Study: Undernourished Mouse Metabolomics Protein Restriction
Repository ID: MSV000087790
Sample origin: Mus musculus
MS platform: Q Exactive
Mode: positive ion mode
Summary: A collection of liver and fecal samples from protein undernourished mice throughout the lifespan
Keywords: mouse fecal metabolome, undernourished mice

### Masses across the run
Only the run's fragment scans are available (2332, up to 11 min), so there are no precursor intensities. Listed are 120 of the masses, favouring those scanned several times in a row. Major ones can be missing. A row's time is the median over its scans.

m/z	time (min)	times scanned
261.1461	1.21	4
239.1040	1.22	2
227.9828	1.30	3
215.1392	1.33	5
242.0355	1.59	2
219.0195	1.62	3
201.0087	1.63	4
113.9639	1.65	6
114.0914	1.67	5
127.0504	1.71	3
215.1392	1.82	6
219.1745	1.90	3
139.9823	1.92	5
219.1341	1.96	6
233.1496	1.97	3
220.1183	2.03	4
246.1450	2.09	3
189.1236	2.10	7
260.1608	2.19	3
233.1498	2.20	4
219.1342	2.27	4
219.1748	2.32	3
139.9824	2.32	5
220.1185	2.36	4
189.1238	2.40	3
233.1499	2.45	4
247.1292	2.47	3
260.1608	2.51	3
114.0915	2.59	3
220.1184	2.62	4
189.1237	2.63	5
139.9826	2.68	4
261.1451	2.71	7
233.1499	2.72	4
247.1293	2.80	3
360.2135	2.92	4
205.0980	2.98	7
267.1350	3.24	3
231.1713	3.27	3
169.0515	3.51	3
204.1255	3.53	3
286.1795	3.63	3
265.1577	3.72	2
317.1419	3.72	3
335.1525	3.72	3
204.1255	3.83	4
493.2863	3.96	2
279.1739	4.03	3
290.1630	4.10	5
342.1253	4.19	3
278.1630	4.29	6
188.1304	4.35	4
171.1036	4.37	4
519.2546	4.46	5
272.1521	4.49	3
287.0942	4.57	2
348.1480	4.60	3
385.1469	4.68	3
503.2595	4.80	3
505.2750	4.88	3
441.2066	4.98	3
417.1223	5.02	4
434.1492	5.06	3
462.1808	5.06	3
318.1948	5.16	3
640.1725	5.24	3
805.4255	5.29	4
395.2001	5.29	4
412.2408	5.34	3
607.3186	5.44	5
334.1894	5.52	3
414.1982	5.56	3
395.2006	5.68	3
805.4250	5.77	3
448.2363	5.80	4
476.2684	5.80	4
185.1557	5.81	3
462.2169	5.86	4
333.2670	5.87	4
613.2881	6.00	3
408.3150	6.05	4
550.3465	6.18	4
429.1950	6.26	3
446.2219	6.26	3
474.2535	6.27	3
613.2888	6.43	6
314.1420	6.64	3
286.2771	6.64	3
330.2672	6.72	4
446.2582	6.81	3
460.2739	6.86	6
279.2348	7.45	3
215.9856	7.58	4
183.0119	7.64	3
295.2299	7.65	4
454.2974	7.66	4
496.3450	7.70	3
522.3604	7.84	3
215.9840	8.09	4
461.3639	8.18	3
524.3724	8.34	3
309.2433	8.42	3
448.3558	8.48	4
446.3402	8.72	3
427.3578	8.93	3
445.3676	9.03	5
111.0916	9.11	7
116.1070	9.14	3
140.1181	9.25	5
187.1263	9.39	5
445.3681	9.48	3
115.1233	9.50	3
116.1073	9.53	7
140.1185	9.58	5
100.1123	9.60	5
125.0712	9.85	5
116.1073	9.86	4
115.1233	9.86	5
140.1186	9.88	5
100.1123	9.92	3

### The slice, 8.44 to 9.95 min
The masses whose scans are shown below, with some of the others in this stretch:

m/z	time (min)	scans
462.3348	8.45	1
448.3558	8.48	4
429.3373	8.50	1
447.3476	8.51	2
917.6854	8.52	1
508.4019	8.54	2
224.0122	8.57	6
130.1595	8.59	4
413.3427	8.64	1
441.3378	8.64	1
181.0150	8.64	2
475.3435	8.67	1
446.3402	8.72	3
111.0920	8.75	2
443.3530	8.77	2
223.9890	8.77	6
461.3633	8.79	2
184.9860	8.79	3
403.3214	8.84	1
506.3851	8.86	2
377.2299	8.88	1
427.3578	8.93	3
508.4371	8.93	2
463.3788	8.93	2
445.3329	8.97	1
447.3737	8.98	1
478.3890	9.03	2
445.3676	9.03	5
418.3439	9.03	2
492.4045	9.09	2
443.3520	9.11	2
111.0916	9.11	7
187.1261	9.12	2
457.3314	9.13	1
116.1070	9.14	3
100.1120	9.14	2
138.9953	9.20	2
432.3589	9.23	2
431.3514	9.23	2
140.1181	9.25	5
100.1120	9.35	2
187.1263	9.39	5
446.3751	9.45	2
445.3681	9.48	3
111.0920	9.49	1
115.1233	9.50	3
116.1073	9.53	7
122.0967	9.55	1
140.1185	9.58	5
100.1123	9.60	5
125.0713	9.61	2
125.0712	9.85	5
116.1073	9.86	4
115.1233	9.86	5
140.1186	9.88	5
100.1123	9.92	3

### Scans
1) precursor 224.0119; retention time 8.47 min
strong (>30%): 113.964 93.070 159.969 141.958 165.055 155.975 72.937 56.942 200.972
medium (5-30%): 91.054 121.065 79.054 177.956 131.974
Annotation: Reads as inorganic or metal-containing ion. Estimated probability 0.80.

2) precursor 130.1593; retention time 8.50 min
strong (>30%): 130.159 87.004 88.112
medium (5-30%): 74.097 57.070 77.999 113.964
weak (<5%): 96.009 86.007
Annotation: Precursor loses C3H6 to 88.112, C4H8 to 74.097. The ion is C8H20N+. Estimated probability 1.00. Likely class: Organonitrogen compounds.

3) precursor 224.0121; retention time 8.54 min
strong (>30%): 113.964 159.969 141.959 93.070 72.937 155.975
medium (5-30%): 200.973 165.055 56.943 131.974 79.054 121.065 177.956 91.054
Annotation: Reads as inorganic or metal-containing ion. Estimated probability 0.80.

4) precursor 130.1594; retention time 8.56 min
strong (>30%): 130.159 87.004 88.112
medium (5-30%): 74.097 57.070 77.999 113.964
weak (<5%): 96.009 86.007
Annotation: Precursor loses C3H6 to 88.112, C4H8 to 74.097. The ion is C8H20N+. Estimated probability 1.00. Likely class: Organonitrogen compounds.

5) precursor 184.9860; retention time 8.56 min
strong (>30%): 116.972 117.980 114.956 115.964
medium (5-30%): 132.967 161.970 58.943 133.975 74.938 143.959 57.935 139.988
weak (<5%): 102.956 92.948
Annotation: Reads as inorganic or metal-containing ion. Estimated probability 0.80.

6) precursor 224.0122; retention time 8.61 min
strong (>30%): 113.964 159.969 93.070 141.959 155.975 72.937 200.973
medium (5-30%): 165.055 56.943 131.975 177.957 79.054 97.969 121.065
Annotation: Reads as inorganic or metal-containing ion. Estimated probability 0.80.

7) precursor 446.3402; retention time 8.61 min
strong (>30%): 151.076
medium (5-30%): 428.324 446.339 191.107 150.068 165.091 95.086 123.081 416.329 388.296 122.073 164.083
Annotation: Candidate ion formulas, none certain: C26H44N3O3+, score 0.17.

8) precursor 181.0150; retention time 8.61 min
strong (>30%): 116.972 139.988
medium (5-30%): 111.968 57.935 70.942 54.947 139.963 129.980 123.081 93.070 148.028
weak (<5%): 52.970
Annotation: Reads as inorganic or metal-containing ion. Estimated probability 0.80.

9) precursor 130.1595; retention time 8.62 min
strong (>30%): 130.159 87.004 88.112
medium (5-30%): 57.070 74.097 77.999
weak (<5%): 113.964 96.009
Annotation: Precursor loses C3H6 to 88.112, C4H8 to 74.097. The ion is C8H20N+. Estimated probability 1.00. Likely class: Organonitrogen compounds.

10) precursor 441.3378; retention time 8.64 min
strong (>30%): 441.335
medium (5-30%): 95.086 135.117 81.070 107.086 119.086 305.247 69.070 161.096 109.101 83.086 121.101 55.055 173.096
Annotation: The ion is C29H45O3+. Estimated probability 1.00. Likely class: Steroids and steroid derivatives.

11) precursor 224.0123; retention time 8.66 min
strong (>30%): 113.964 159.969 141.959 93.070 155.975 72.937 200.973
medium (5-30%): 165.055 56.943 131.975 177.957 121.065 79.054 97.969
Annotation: Reads as inorganic or metal-containing ion. Estimated probability 0.80.

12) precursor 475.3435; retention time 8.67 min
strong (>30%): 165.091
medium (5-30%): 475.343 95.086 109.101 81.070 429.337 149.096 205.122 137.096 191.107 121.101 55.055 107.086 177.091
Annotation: Precursor loses CH2O2 to 429.337. Ion formula probably C29H47O5+. This ion alone may not settle the call. Estimated probability 0.81.

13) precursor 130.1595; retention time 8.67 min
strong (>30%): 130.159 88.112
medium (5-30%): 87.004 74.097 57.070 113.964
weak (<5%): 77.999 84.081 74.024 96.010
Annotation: Precursor loses C3H6 to 88.112, C4H8 to 74.097. The ion is C8H20N+. Estimated probability 0.98. Likely class: Organonitrogen compounds. A better scan would help confirm this.

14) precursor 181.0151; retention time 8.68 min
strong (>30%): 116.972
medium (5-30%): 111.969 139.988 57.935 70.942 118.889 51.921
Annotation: Reads as inorganic or metal-containing ion. Estimated probability 0.80.

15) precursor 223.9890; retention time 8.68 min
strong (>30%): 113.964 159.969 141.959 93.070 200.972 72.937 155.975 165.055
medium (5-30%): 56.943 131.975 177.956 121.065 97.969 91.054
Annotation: Reads as inorganic or metal-containing ion. Estimated probability 0.80.

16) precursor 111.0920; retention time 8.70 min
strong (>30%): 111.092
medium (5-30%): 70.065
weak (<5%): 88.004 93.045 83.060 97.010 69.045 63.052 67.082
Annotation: Precursor loses C2H4 to 83.060. The ion is C6H11N2+. A better scan would help confirm this. Estimated probability 0.98.

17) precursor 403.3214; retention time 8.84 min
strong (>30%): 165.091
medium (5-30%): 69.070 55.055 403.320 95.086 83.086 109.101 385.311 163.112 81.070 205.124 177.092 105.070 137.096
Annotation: The ion is C26H43O3+. Estimated probability 0.99.
Candidates, with the chance of each: CC(=O)Oc1c(C)c(C)c2c(c1C)CCC(C)(CCCC(C)CCCC(C)C)O2 as [M+H]+ (0.22) | Cc1c(C)c2c(c(C)c1O)CCC(C)(CCCC(C)CCCC(C)CCC=O)O2 as [M+H]+ (in silico) (0.09) | Cc1c(C)c2c(c(C)c1OCOCO)CCC(C)(CCCC(C)CCCC(C)C)O2 as [M+H-H2O]+ (0.05) | CCCCCCCCCCCCC1(C)CCc2c(C=O)c(OC)c(C)c(C)c2O1 as [M+H]+ (0.05) | other (0.59)

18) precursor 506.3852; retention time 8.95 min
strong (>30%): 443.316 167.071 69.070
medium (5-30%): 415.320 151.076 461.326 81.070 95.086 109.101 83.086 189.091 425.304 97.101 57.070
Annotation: Precursor loses C2H7N to 461.326, C3H9NO2 to 415.320. Ion formula probably C30H52NO5+. Estimated probability 0.78.

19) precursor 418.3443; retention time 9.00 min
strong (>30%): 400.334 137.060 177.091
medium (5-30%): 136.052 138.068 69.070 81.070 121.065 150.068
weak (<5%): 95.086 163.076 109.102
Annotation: Precursor loses H2O to 400.334. Ion formula probably C27H45O3+. What was isolated is the M+1 isotope of that ion. Estimated probability 0.51.

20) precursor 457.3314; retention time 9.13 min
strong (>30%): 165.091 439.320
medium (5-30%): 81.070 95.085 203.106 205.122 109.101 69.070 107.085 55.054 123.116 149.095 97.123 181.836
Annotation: Precursor loses H2O to 439.320. Likely formula C29H44O4 ([M+H]+, ion C29H45O4+). Estimated probability 0.75. Likely class: Prenol lipids.
Candidates for C29H44O4 [M+H]+, with the chance of each: CC(=CCCC(C)=CCCC1(C)CCc2c(C)c(O)c(C)c(C)c2O1)CCC=C(CO)CO (0.15) | CC(=CCCC1(C)CCc2c(C)c(O)c(C)c(C)c2O1)CCC=C(C)CCCC(C)C(=O)O (in silico) (0.05) | other (0.80)

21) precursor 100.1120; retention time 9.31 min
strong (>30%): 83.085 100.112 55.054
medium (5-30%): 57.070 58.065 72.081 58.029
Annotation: The ion is C6H14N+. Estimated probability 1.00. Likely class: Organonitrogen compounds.

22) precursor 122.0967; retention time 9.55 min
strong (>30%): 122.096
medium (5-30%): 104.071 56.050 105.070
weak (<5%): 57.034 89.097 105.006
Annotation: Precursor loses NH3 to 105.070. The ion is C8H12N+.

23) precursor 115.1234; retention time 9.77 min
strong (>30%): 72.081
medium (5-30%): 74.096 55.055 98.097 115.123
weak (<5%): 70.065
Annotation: Likely formula C6H14N2 ([M+H]+, ion C6H15N2+). Estimated probability 0.96.

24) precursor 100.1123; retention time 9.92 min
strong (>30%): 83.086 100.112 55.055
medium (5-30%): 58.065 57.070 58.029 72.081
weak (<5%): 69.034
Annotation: Precursor loses NH3 to 83.086, C3H6 to 58.065, C2H7N to 55.055. Likely formula C6H13N ([M+H]+, ion C6H14N+). Estimated probability 0.86. Likely class: Organonitrogen compounds.
Candidates for C6H13N [M+H]+, with the chance of each: Cyclohexylamine, NC1CCCCC1 (0.12) | 2,2,3,3-tetramethylaziridine, CC1(C)NC1(C)C (0.04) | other (0.84)

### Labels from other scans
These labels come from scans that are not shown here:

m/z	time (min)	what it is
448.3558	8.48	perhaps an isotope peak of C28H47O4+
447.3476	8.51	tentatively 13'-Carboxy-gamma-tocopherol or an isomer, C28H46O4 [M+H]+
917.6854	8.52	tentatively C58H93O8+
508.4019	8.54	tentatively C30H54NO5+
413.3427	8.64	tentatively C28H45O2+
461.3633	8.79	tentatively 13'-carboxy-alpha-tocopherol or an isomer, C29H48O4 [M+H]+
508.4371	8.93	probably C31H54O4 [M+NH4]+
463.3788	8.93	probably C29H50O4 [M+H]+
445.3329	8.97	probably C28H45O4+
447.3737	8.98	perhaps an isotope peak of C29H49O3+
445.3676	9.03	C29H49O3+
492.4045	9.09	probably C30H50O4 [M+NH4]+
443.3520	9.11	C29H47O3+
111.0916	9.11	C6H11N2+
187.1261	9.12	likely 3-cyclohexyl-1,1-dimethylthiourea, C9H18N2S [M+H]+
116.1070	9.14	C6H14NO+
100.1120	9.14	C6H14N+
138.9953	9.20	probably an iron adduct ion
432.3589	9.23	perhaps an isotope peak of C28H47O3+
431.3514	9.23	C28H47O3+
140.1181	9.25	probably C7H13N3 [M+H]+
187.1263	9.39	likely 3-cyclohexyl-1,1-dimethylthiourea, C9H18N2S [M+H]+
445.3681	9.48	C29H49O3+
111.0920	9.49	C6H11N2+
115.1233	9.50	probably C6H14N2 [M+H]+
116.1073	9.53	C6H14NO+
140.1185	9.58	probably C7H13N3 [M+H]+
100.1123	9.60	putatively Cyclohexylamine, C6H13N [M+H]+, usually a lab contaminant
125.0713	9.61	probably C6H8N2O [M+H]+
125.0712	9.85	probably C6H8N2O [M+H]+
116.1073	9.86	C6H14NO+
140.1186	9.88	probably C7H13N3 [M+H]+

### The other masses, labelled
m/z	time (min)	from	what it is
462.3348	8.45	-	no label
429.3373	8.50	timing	probably [M+H-H2O]+ of the molecule that gives 447.3476 (tentatively 13'-Carboxy-gamma-tocopherol or an isomer)
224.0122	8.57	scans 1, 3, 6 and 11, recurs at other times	probably an inorganic or metal-containing ion (perhaps background, or a peak's tail)
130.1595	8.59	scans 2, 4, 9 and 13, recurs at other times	C8H20N+ (perhaps background, or a peak's tail)
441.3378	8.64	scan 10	C29H45O3+
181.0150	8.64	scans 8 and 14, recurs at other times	probably an inorganic or metal-containing ion (perhaps background, or a peak's tail)
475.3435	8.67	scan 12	tentatively C29H47O5+
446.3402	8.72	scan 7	no label
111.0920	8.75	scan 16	probably C6H11N2+
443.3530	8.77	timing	probably [M+H-H2O]+ of the molecule that gives 461.3633 (tentatively 13'-carboxy-alpha-tocopherol or an isomer)
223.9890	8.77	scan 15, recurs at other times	probably an inorganic or metal-containing ion (perhaps background, or a peak's tail)
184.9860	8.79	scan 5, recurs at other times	probably an inorganic or metal-containing ion (perhaps background, or a peak's tail)
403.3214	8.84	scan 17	C26H43O3+
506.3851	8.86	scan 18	tentatively C30H52NO5+
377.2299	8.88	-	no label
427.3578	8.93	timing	probably [M+H-2H2O]+ of the molecule that gives 463.3788 (C29H50O4)
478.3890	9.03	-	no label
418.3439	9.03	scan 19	perhaps an isotope peak of C27H45O3+
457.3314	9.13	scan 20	probably C29H44O4 [M+H]+
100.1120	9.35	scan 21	C6H14N+
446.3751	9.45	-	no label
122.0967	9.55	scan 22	probably C8H12N+
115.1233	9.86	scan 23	probably C6H14N2 [M+H]+
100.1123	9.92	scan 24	probably C6H13N [M+H]+

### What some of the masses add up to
- At 8.51 min, 2 masses probably come from one molecule, tentatively 13'-Carboxy-gamma-tocopherol or an isomer (C28H46O4): 447.3476 [M+H]+ and 429.3373 [M+H-H2O]+.
- At 8.79 min, 2 masses probably come from one molecule, tentatively 13'-carboxy-alpha-tocopherol or an isomer (C29H48O4): 461.3633 [M+H]+ and 443.3530 [M+H-H2O]+.
- At 8.93 min, 2 masses probably come from one molecule, C29H50O4: 463.3788 [M+H]+ and 427.3578 [M+H-2H2O]+.